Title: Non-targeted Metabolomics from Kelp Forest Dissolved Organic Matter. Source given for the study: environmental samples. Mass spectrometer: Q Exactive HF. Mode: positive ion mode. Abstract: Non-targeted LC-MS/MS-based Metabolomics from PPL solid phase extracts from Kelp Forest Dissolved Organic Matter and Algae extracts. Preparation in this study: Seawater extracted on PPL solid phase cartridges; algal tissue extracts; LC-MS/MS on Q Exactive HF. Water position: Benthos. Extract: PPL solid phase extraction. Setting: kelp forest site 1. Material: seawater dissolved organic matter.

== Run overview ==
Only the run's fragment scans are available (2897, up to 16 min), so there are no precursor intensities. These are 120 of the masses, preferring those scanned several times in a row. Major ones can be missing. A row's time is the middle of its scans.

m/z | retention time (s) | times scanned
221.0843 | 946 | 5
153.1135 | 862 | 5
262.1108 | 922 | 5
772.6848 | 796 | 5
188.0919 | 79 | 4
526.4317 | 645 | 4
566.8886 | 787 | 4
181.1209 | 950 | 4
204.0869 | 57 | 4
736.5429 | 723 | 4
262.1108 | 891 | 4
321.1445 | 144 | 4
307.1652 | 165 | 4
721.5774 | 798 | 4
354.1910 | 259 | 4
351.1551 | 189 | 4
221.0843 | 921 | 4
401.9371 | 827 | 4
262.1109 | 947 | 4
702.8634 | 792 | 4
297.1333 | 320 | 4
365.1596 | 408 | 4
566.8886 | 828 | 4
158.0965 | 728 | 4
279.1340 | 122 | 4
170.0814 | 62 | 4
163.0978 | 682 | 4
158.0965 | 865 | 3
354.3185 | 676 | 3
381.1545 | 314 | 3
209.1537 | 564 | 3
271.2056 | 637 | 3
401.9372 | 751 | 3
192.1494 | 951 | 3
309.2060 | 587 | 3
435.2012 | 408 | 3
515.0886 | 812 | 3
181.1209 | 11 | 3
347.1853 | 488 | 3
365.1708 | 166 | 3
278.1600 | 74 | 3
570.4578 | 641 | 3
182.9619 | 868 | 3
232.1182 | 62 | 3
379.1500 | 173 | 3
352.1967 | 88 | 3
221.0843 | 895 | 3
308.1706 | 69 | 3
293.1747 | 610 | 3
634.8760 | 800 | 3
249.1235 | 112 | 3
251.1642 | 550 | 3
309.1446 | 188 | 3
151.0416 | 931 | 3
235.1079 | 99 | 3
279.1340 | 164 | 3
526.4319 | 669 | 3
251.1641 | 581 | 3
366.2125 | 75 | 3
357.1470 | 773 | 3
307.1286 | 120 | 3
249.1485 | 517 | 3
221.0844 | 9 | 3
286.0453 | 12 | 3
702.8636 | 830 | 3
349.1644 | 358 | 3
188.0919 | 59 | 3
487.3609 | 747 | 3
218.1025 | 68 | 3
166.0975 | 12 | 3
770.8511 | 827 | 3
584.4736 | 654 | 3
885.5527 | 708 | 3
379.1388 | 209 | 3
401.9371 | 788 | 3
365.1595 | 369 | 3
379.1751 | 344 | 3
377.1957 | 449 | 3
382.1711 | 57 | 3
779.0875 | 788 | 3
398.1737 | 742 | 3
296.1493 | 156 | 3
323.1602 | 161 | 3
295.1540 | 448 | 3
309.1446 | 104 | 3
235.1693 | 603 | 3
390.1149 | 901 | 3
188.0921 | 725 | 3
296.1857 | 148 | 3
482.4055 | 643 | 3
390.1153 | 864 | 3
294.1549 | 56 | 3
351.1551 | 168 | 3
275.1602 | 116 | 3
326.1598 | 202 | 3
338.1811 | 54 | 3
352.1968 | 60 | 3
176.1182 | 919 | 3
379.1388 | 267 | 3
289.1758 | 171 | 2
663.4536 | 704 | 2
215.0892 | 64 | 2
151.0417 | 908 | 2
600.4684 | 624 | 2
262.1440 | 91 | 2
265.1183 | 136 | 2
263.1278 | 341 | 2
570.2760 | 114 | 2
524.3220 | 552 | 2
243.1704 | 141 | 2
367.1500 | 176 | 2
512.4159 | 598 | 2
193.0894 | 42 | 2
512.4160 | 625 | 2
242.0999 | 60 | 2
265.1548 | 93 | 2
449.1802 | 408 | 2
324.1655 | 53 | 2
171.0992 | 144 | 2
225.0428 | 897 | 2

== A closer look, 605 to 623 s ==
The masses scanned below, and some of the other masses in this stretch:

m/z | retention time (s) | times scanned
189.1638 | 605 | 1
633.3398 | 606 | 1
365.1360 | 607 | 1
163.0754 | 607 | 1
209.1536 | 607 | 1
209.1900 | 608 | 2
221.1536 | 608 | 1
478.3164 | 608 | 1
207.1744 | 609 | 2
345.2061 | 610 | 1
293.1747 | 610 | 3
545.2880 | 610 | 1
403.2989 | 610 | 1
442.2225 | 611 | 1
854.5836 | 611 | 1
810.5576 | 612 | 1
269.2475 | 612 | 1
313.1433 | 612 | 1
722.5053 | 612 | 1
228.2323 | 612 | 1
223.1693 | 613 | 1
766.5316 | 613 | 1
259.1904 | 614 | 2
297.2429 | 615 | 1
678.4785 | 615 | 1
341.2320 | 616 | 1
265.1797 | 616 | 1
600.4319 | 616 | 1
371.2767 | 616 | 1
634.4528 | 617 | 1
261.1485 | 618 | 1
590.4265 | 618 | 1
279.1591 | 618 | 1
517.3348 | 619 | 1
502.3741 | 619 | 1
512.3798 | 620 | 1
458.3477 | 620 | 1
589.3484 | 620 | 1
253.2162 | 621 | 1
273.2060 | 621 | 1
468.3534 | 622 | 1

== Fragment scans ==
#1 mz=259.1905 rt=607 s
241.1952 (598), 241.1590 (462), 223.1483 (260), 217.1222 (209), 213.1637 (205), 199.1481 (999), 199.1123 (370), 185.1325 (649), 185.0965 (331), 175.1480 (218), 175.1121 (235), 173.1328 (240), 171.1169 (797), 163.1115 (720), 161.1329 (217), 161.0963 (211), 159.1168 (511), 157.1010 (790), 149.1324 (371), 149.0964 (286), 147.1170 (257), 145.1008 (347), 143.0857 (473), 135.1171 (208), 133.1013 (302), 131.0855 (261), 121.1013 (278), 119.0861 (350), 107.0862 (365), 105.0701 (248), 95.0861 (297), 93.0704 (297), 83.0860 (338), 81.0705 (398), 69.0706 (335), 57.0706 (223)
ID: Ion formula probably C14H27O4+. Confidence 0.59.
Chance of each structure for C14H26O4 [M+H]+: 12-acetyloxydodecanoic acid, CC(=O)OCCCCCCCCCCCC(=O)O: 0.07; Tetradecanedioic acid, O=C(O)CCCCCCCCCCCCC(=O)O: 0.04; CCCCCCCCCC(CC(=O)O)OC(C)=O (in silico): 0.03; none of these: 0.86

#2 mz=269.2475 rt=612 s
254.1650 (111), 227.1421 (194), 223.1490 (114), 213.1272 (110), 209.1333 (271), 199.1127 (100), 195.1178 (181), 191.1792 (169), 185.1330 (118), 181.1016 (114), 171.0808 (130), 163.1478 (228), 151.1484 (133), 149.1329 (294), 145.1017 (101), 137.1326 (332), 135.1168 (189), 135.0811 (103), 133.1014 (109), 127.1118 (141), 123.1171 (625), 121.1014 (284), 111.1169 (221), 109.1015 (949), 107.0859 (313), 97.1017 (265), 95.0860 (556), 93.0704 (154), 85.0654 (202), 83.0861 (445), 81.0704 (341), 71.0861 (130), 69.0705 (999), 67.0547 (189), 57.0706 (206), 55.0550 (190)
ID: Likely formula C17H32O2 ([M+H]+, ion C17H33O2+). Confidence 0.83.
Chance of each structure for C17H32O2 [M+H]+: CC(O)CC1C(C)(O)CCC2C(C)(C)CCCC21C: 0.16; none of these: 0.84

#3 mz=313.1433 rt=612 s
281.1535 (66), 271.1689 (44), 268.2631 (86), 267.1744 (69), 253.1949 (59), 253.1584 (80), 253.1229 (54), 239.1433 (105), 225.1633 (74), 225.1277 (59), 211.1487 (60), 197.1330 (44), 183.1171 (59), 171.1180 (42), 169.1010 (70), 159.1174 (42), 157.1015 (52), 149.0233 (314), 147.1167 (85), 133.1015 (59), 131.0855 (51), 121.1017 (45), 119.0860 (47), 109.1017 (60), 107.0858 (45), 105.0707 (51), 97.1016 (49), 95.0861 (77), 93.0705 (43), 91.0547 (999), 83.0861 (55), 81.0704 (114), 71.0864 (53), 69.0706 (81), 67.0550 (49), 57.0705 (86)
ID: [M+H]+ of C19H20O4; probably Benzyl butyl phthalate, CCCCOC(=O)c1ccccc1C(=O)OCc1ccccc1 or a near isomer. Confidence 0.80. Likely class: Benzene and substituted derivatives.
Chance of each structure for C19H20O4 [M+H]+: Benzyl butyl phthalate, CCCCOC(=O)c1ccccc1C(=O)OCc1ccccc1: 0.16; 2-(1-phenylpentoxycarbonyl)benzoic acid, CCCCC(OC(=O)c1ccccc1C(=O)O)c1ccccc1: 0.04; 1-O-benzyl 2-O-(2-methylpropyl) benzene-1,2-dicarboxylate, CC(C)COC(=O)c1ccccc1C(=O)OCc1ccccc1: 0.03; none of these: 0.77

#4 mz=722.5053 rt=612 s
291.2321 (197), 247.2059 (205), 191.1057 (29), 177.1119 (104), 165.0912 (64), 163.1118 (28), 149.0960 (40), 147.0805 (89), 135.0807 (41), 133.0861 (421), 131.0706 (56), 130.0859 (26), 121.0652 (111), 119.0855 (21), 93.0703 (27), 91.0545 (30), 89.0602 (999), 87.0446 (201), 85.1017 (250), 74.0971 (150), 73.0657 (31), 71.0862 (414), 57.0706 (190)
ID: Tentatively CCCCCCCCCc1ccc(OCCOCCOCCOCCOCCOCCOCCOCCOCCOCCOCCO)cc1 or a related isomer (C37H68O12, [M+NH4]+). Confidence 0.53.
Chance of each structure for C37H68O12 [M+NH4]+: CCCCCCCCCc1ccc(OCCOCCOCCOCCOCCOCCOCCOCCOCCOCCOCCO)cc1: 0.37; CCCCCCC(C)(C)c1ccc(OCCOCCOCCOCCOCCOCCOCCOCCOCCOCCOCCO)cc1: 0.11; CCC(C)CCC(CC)c1ccc(OCCOCCOCCOCCOCCOCCOCCOCCOCCOCCOCCO)cc1: 0.06; none of these: 0.46

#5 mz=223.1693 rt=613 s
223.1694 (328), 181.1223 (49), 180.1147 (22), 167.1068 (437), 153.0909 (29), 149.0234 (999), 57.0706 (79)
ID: Likely formula C14H22O2 ([M+H]+, ion C14H23O2+). Some main peaks are unassigned, so the spectrum may be mixed.

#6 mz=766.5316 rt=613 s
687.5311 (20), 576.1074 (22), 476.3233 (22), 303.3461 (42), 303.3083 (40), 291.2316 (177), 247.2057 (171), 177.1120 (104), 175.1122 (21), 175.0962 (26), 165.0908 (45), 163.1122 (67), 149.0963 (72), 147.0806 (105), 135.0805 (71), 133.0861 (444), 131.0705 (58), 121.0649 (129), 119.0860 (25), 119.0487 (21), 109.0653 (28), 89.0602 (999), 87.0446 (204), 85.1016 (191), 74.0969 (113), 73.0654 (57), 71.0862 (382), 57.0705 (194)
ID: Tentatively CCCCCCCCCc1ccc(OCCOCCOCCOCCOCCOCCOCCOCCOCCOCCOCCOCCO)cc1 or a related isomer (C39H72O13, [M+NH4]+). Confidence 0.53. Likely class: Phenol ethers.
Chance of each structure for C39H72O13 [M+NH4]+: CCCCCCCCCc1ccc(OCCOCCOCCOCCOCCOCCOCCOCCOCCOCCOCCOCCO)cc1: 0.34; CCCCCCC(C)(C)c1ccc(OCCOCCOCCOCCOCCOCCOCCOCCOCCOCCOCCOCCO)cc1: 0.10; CCC(C)CCC(CC)c1ccc(OCCOCCOCCOCCOCCOCCOCCOCCOCCOCCOCCOCCO)cc1: 0.06; CCCCC(CCCC)c1ccc(OCCOCCOCCOCCOCCOCCOCCOCCOCCOCCOCCOCCO)cc1: 0.03; none of these: 0.47

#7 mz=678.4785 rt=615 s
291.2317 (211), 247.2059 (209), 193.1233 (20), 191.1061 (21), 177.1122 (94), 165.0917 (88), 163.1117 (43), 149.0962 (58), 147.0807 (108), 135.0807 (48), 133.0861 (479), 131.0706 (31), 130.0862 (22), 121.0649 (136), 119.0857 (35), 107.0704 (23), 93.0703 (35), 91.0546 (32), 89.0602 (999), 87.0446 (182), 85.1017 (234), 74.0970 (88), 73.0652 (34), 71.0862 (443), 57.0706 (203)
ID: Tentatively CCCCCCCCCc1ccc(OCCOCCOCCOCCOCCOCCOCCOCCOCCOCCO)cc1 or a related isomer (C35H64O11, [M+NH4]+). Confidence 0.52.
Chance of each structure for C35H64O11 [M+NH4]+: CCCCCCCCCc1ccc(OCCOCCOCCOCCOCCOCCOCCOCCOCCOCCO)cc1: 0.17; CCCCCCC(C)(C)c1ccc(OCCOCCOCCOCCOCCOCCOCCOCCOCCOCCO)cc1: 0.14; CC(C)CC(C)CC(C)c1ccc(OCCOCCOCCOCCOCCOCCOCCOCCOCCOCCO)cc1: 0.06; none of these: 0.63

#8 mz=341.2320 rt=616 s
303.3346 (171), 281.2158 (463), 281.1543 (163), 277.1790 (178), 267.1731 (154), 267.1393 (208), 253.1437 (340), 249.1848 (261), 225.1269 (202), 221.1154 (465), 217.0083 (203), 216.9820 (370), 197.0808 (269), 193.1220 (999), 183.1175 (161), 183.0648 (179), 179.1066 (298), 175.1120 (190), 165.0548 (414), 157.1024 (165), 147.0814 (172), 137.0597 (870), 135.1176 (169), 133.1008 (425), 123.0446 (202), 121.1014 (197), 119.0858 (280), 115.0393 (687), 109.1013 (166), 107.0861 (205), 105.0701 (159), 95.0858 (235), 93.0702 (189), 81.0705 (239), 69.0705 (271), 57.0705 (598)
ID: Likely formula C19H32O5 ([M+H]+, ion C19H33O5+). Confidence 0.76.

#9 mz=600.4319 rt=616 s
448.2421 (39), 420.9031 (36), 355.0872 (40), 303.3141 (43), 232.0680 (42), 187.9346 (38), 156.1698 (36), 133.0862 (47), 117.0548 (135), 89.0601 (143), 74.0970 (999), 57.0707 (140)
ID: Ion formula probably C29H62NO11+. The call may need more than this one scan. Confidence 0.76.

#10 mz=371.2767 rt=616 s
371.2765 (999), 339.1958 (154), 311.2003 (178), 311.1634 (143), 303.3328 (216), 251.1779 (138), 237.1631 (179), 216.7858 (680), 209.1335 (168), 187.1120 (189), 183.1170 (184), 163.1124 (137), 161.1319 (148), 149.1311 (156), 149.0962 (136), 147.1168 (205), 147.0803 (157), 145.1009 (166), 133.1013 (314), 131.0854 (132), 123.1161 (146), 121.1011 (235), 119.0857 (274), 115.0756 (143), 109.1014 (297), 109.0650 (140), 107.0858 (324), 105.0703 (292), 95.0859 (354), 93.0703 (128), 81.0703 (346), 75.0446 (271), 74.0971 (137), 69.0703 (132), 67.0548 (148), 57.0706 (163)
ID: Low-mass fragments fit 133.1013 C10H13+, 109.1014 C8H13+, 107.0858 C8H11+, 95.0859 C7H11+, 81.0703 C6H9+.

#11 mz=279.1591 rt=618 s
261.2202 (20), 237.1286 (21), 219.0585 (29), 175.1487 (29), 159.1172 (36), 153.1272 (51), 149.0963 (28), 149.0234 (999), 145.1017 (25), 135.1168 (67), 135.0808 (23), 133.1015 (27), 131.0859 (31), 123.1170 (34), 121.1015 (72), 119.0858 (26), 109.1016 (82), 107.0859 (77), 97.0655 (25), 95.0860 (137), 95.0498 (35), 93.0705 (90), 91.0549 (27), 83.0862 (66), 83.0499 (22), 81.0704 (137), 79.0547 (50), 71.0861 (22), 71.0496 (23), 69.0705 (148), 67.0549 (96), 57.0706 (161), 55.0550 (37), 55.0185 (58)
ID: Tentatively Dibutyl phthalate, CCCCOC(=O)c1ccccc1C(=O)OCCCC or a related isomer (C16H22O4, [M+H]+). Confidence 0.62. Likely class: Benzene and substituted derivatives. A better scan would help confirm this.

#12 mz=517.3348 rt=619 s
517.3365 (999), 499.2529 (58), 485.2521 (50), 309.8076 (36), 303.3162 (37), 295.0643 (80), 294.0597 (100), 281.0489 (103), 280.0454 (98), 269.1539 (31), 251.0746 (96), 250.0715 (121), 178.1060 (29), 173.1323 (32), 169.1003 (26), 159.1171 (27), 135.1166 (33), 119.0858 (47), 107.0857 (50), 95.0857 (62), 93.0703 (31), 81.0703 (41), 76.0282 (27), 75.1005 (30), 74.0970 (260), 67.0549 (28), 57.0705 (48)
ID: Low-mass fragments fit 119.0858 C9H11+, 107.0857 C8H11+, 95.0857 C7H11+, 81.0703 C6H9+, 74.0970 C4H12N+.

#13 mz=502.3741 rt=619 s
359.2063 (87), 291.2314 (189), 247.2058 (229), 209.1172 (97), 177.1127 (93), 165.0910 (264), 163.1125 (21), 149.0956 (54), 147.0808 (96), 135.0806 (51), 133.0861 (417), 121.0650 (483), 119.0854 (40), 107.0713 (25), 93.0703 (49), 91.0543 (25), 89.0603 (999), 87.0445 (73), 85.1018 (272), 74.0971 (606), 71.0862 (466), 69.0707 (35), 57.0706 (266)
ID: Ion formula C27H52NO7+; adduct and structure open. Confidence 1.00.

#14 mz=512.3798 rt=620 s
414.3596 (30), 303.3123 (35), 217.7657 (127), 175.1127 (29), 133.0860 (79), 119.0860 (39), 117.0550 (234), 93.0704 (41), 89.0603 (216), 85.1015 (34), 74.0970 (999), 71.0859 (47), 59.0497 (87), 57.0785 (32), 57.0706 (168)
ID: Tentative formulas, best first: C25H54NO9+ 0.56. Low-mass fragments fit 133.0860 C6H13O3+, 117.0550 C5H9O3+, 89.0603 C4H9O2+, 74.0970 C4H12N+, 59.0497 C3H7O+.

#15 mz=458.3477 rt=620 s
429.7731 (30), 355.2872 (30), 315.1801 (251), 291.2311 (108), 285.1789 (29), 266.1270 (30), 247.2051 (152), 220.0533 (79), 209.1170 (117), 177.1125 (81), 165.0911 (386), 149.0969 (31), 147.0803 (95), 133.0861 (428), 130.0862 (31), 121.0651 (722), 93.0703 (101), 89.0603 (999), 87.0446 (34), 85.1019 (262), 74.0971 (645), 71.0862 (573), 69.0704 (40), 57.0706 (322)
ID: Ion formula C25H48NO6+; adduct and structure open. Confidence 1.00. Likely class: Benzene and substituted derivatives.

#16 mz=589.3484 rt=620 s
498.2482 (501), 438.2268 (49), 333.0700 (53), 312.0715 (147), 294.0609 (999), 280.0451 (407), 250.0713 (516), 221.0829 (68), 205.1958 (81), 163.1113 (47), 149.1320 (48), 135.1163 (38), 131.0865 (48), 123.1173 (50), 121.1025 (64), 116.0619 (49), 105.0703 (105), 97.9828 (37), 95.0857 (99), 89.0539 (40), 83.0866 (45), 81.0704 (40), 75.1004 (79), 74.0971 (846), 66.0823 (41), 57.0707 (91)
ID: Tentative formulas, best first: C32H49N2O8+ 0.30. Low-mass fragments fit 123.1173 C9H15+, 105.0703 C8H9+, 95.0857 C7H11+, 74.0971 C4H12N+.

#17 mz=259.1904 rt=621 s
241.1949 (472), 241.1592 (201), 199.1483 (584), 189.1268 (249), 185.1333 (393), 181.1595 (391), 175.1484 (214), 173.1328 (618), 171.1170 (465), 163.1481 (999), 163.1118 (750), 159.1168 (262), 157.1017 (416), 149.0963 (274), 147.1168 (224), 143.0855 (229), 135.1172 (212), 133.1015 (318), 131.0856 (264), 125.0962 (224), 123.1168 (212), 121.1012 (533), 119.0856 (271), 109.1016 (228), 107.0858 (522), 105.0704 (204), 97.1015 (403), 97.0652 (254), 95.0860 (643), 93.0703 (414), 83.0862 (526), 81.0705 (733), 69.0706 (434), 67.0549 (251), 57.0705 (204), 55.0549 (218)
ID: Likely formula C14H26O4 ([M+H]+, ion C14H27O4+). Confidence 0.94.
Chance of each structure for C14H26O4 [M+H]+: 12-acetyloxydodecanoic acid, CC(=O)OCCCCCCCCCCCC(=O)O: 0.21; none of these: 0.79

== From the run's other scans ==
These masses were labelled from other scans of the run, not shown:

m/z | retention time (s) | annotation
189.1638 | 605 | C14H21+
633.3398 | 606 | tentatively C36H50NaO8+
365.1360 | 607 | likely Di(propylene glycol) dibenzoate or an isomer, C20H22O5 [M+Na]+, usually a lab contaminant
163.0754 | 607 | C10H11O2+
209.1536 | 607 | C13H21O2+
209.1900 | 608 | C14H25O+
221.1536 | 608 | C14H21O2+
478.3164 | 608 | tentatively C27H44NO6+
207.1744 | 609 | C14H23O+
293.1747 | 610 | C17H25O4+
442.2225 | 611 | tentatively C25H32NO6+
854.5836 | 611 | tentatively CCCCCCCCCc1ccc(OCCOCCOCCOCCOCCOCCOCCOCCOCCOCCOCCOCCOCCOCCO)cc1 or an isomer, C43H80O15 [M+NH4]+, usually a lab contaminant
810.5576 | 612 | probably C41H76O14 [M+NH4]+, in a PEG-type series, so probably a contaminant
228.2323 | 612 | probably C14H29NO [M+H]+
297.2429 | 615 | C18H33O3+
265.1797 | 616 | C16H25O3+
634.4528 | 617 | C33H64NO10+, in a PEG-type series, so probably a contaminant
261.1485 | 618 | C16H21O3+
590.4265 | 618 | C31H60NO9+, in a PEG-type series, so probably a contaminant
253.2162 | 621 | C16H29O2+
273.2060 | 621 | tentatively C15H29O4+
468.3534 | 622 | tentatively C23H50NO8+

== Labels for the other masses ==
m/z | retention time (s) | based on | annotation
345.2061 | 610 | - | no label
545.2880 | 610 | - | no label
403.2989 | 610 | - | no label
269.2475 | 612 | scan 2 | probably C17H32O2 [M+H]+
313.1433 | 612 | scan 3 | likely Benzyl butyl phthalate or an isomer, C19H20O4 [M+H]+, usually a lab contaminant
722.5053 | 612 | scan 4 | tentatively CCCCCCCCCc1ccc(OCCOCCOCCOCCOCCOCCOCCOCCOCCOCCOCCO)cc1 or an isomer, C37H68O12 [M+NH4]+, usually a lab contaminant
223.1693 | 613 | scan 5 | probably C14H22O2 [M+H]+ (the spectrum may be mixed)
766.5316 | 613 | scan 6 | tentatively CCCCCCCCCc1ccc(OCCOCCOCCOCCOCCOCCOCCOCCOCCOCCOCCOCCO)cc1 or an isomer, C39H72O13 [M+NH4]+, usually a lab contaminant
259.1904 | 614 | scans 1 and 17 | probably C14H26O4 [M+H]+
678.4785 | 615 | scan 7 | tentatively CCCCCCCCCc1ccc(OCCOCCOCCOCCOCCOCCOCCOCCOCCOCCO)cc1 or an isomer, C35H64O11 [M+NH4]+, usually a lab contaminant
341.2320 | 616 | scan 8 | probably C19H32O5 [M+H]+
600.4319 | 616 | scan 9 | tentatively C29H62NO11+
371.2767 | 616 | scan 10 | no label
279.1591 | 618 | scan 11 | tentatively Dibutyl phthalate or an isomer, C16H22O4 [M+H]+, usually a lab contaminant
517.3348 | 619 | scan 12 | no label
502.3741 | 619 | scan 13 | C27H52NO7+, in a PEG-type series, so probably a contaminant
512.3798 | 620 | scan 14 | no label
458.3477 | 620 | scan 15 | C25H48NO6+, in a PEG-type series, so probably a contaminant
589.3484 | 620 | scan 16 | no label